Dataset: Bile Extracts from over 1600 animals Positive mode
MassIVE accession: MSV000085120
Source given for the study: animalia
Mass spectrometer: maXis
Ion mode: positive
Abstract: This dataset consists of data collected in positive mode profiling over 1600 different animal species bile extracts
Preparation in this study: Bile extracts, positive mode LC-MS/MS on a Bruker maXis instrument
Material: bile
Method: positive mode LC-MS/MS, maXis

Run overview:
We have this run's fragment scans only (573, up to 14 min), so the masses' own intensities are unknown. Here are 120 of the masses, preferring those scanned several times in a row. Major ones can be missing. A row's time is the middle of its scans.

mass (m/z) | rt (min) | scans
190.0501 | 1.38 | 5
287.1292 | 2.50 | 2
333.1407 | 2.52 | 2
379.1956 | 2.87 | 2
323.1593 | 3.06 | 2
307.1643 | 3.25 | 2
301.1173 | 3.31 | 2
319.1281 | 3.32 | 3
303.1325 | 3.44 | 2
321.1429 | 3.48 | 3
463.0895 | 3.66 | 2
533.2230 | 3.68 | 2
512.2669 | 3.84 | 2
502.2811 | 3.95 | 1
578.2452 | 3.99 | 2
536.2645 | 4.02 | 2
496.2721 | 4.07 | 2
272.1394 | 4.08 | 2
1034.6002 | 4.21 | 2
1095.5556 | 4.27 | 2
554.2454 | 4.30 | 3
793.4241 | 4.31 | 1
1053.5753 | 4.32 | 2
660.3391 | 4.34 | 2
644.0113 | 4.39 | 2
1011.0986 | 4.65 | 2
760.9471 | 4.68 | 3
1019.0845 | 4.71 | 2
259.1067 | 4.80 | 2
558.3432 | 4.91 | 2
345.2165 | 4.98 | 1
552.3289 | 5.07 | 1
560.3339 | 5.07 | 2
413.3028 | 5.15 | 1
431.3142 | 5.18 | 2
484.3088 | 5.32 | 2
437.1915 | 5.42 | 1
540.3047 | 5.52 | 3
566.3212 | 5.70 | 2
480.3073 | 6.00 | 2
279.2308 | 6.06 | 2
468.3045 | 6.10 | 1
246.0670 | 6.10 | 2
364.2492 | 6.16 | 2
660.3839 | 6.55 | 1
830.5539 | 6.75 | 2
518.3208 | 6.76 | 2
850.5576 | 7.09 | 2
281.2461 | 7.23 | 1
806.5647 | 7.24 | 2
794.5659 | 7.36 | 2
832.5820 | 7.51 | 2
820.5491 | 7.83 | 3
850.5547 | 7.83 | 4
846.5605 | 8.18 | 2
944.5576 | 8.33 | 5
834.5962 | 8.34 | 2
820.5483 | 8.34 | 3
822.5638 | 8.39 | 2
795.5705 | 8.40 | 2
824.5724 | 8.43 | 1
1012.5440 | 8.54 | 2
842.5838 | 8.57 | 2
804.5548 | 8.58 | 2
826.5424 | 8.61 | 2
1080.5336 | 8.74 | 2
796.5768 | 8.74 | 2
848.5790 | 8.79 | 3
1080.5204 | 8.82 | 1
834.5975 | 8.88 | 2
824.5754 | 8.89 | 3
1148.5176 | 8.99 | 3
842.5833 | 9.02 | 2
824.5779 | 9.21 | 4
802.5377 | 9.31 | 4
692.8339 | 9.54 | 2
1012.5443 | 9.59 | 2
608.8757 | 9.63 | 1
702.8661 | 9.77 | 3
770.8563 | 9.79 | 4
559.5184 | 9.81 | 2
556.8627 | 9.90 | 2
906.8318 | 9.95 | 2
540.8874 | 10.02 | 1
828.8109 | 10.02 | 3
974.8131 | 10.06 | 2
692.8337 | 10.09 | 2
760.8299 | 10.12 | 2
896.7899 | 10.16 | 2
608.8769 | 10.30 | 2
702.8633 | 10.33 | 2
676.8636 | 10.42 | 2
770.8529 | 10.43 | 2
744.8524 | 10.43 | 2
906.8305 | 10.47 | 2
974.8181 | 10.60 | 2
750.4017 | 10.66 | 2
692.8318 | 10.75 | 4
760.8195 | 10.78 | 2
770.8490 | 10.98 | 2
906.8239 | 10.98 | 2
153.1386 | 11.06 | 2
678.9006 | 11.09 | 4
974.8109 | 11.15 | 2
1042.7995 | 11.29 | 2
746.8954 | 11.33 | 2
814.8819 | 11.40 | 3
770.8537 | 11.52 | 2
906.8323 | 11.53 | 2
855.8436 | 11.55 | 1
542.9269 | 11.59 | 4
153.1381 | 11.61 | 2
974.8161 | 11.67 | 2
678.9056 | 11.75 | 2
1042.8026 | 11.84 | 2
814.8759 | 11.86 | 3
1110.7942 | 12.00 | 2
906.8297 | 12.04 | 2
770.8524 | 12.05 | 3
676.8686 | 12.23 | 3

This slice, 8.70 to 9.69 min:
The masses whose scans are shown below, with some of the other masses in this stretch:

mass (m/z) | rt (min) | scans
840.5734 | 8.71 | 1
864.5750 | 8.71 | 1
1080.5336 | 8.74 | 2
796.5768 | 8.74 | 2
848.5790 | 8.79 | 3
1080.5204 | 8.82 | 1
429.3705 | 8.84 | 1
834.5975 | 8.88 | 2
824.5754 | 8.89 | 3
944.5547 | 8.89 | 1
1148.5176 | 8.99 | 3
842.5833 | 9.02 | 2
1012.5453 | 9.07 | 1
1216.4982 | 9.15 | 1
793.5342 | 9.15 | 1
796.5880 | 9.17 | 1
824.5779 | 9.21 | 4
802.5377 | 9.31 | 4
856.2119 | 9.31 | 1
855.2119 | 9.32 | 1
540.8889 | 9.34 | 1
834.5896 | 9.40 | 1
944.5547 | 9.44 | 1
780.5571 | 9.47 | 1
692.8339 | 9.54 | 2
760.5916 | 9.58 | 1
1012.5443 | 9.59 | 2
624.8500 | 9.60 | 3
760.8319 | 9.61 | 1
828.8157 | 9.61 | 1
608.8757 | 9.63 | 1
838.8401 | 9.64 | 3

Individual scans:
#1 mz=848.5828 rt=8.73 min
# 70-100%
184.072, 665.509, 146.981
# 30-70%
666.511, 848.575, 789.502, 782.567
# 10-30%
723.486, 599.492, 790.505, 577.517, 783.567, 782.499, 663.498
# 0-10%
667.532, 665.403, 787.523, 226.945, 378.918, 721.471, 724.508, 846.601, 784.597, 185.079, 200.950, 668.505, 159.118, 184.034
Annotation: Tentatively the lipid PC 40:7;O (C48H82NO9P, [M+H]+). This scan alone may not settle the call.
Peaks:
159.118 C12H15+
185.079 C9H13O4+
577.517 C37H69O4+
721.471 C41H70O8P+
723.486 C41H72O8P+
782.567 C44H81NO8P+
787.523 C46H76O8P+
789.502 C45H74O9P+
848.575 C48H83NO9P+ (precursor)

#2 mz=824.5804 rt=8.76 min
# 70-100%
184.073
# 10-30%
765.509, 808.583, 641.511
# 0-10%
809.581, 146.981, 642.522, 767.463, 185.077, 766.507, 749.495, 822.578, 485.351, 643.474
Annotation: Probably PC 38:5;O, C46H82NO9P, as [M+H]+.
Peaks:
765.509 C43H74O9P+
766.507 C42H73NO9P+

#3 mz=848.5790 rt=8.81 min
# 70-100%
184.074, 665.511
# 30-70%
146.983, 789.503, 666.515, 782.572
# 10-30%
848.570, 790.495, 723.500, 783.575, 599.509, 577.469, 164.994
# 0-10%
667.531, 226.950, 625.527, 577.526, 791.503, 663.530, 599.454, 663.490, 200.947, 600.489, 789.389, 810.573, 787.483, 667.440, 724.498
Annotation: Tentatively the lipid PC 40:7;O (C48H82NO9P, [M+H]+).
Peaks:
146.983 C4H4O4P+
164.994 C4H6O5P+
577.526 C34H74O4P+
723.500 C41H72O8P+
782.572 C44H81NO8P+
789.503 C45H74O9P+
790.495 C44H73NO9P+
848.570 C48H83NO9P+ (precursor)

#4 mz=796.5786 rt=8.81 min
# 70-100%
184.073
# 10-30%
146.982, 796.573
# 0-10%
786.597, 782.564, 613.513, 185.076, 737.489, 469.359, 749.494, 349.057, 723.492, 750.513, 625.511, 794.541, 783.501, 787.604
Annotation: Ion formula probably C45H83NO8P+.
Peaks:
469.359 C24H54O6P+
782.564 C44H81NO8P+

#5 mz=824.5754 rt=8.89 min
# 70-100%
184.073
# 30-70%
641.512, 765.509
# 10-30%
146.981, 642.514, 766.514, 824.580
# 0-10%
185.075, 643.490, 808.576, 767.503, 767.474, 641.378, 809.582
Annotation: Probably PC 38:5;O, C46H82NO9P, as [M+H]+.
Peaks:
765.509 C43H74O9P+
824.580 C46H83NO9P+ (precursor)

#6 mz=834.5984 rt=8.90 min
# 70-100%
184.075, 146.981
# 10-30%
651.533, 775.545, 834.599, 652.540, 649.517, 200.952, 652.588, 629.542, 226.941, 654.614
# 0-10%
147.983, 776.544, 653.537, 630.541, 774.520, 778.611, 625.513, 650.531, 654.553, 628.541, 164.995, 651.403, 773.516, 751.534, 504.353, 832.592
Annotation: Ion C48H85NO8P+, likely [M+H]+ of C48H84NO8P; structure open.
Peaks:
164.995 C4H6O5P+
628.541 C37H75NO4P+
651.403 C36H60O8P+
834.599 C48H85NO8P+ (precursor)

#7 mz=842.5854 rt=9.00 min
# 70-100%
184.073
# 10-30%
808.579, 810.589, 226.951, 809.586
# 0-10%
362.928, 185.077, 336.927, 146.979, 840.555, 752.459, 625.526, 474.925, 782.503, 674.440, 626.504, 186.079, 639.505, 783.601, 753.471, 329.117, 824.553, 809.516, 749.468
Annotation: Tentatively the lipid PC 38:4;O2 (C46H84NO10P, [M+H]+).
Peaks:
674.440 C35H65NO9P+

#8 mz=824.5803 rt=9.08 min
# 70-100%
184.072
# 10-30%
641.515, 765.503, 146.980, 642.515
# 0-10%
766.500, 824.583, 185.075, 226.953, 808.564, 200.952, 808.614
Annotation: Probably PC 38:5;O, C46H82NO9P, as [M+H]+.
Peaks:
765.503 C43H74O9P+
766.500 C42H73NO9P+
824.583 C46H83NO9P+ (precursor)

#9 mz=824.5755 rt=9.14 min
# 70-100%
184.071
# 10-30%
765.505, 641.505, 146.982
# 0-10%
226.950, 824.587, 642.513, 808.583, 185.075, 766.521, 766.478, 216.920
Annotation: Probably PC 38:5;O, C46H82NO9P, as [M+H]+.
Peaks:
146.982 C4H4O4P+
765.505 C43H74O9P+
824.587 C46H83NO9P+ (precursor)

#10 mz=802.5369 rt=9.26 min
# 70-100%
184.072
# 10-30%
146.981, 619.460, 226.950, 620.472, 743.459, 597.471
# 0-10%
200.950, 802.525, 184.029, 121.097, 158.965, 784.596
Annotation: Ion formula probably C46H77NO8P+. Likely class: Glycerophospholipids.
Peaks:
743.459 C43H68O8P+

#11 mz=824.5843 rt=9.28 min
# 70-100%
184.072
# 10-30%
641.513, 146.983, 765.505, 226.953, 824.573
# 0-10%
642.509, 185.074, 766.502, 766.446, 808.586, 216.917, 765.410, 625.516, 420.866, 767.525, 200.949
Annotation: Probably PC 38:5;O, C46H82NO9P, as [M+H]+.
Peaks:
146.983 C4H4O4P+
765.505 C43H74O9P+
766.502 C42H73NO9P+
824.573 C46H83NO9P+ (precursor)

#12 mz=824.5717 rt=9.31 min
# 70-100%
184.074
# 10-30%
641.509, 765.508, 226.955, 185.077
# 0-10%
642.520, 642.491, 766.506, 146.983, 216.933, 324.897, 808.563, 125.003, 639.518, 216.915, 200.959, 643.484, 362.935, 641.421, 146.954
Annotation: Ion formula probably C46H83NO9P+. This scan alone may not settle the call.
Peaks:
146.983 C4H4O4P+
765.508 C43H74O9P+
766.506 C42H73NO9P+

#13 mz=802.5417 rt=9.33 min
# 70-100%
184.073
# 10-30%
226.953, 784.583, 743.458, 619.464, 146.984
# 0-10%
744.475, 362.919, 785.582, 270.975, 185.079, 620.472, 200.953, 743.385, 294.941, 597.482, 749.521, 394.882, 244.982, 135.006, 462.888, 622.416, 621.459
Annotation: Ion formula probably C46H77NO8P+. This scan alone may not settle the call.
Peaks:
146.984 C4H4O4P+
743.458 C43H68O8P+

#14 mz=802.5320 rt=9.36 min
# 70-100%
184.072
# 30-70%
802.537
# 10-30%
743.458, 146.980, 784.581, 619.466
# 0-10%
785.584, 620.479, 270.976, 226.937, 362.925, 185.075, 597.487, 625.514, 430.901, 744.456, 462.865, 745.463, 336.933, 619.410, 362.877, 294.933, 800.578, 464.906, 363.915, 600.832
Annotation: Ion formula probably C46H77NO8P+.
Peaks:
743.458 C43H68O8P+
744.456 C42H67NO8P+
802.537 C46H77NO8P+ (precursor)

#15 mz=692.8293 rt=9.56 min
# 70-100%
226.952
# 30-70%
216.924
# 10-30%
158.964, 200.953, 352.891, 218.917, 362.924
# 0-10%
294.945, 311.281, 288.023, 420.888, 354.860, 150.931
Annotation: Reads as inorganic or metal-containing ion.

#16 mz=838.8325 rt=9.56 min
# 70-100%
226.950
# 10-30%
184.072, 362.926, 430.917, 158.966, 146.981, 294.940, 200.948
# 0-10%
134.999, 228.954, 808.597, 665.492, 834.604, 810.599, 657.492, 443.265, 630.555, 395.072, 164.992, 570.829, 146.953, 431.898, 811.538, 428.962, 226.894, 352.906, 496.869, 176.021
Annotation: Reads as salt cluster ion. This scan alone may not settle the call.

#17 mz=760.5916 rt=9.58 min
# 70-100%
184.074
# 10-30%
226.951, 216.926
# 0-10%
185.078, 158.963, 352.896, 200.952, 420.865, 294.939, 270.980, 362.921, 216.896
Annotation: Ion C42H83NO8P+, likely [M+H]+ of C42H82NO8P; structure open. Likely class: Glycerophospholipids. This scan alone may not settle the call.

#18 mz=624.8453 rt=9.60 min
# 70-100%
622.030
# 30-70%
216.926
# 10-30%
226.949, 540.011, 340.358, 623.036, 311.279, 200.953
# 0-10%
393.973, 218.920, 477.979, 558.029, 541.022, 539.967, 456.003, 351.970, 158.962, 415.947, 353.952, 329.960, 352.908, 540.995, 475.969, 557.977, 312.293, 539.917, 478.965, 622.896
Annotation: Reads as inorganic or metal-containing ion. This scan alone may not settle the call.

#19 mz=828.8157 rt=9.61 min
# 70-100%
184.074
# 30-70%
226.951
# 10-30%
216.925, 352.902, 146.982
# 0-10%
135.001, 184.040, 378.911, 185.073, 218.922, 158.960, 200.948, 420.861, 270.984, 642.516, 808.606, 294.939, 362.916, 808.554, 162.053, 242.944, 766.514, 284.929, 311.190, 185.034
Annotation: Probably not a sample metabolite as such: salt cluster ion, C11H11O22ClNa13+. This scan alone may not settle the call.

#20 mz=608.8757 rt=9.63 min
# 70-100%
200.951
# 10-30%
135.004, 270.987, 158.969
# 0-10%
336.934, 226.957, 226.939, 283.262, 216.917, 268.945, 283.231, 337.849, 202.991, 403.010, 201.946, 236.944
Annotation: Reads as inorganic or metal-containing ion.

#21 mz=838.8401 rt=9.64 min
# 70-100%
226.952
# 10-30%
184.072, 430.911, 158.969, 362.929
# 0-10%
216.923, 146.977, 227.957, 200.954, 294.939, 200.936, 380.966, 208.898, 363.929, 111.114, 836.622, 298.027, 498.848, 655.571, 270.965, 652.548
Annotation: Reads as salt cluster ion. This scan alone may not settle the call.

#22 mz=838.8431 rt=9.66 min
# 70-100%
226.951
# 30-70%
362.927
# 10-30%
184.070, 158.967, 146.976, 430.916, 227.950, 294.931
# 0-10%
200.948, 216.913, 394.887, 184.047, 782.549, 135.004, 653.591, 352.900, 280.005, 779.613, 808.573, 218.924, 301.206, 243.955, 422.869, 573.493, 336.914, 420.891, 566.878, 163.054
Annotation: Reads as salt cluster ion. This scan alone may not settle the call.

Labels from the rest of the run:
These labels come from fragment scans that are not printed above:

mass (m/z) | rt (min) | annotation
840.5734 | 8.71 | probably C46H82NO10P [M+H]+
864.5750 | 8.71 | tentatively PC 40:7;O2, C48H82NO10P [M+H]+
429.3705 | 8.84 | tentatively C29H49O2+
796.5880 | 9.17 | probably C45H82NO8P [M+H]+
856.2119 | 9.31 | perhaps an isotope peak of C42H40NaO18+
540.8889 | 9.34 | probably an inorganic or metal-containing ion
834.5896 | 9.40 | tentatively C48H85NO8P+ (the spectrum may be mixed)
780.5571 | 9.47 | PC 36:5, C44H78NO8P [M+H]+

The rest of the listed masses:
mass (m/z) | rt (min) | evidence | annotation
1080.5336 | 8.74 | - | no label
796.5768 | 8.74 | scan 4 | tentatively C45H83NO8P+
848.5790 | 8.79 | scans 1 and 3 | tentatively PC 40:7;O, C48H82NO9P [M+H]+
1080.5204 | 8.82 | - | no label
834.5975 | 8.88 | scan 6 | probably C48H84NO8P [M+H]+
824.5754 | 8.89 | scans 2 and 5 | likely PC 38:5;O, C46H82NO9P [M+H]+
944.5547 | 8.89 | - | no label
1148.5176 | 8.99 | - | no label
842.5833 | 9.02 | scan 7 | tentatively PC 38:4;O2, C46H84NO10P [M+H]+
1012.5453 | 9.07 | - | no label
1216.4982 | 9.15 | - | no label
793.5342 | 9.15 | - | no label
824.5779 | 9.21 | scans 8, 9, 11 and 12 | likely PC 38:5;O, C46H82NO9P [M+H]+
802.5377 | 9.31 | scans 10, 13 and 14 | tentatively C46H77NO8P+
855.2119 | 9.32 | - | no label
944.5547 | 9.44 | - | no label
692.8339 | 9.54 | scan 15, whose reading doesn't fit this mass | no label
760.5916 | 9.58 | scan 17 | probably C42H82NO8P [M+H]+
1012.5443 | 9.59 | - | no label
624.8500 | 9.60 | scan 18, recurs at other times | probably an inorganic or metal-containing ion (perhaps background, or a peak's tail)
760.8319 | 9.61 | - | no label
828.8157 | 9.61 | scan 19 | probably a salt cluster ion
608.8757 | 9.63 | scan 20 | probably an inorganic or metal-containing ion
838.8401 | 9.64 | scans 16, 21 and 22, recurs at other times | probably a salt cluster ion (perhaps background, or a peak's tail)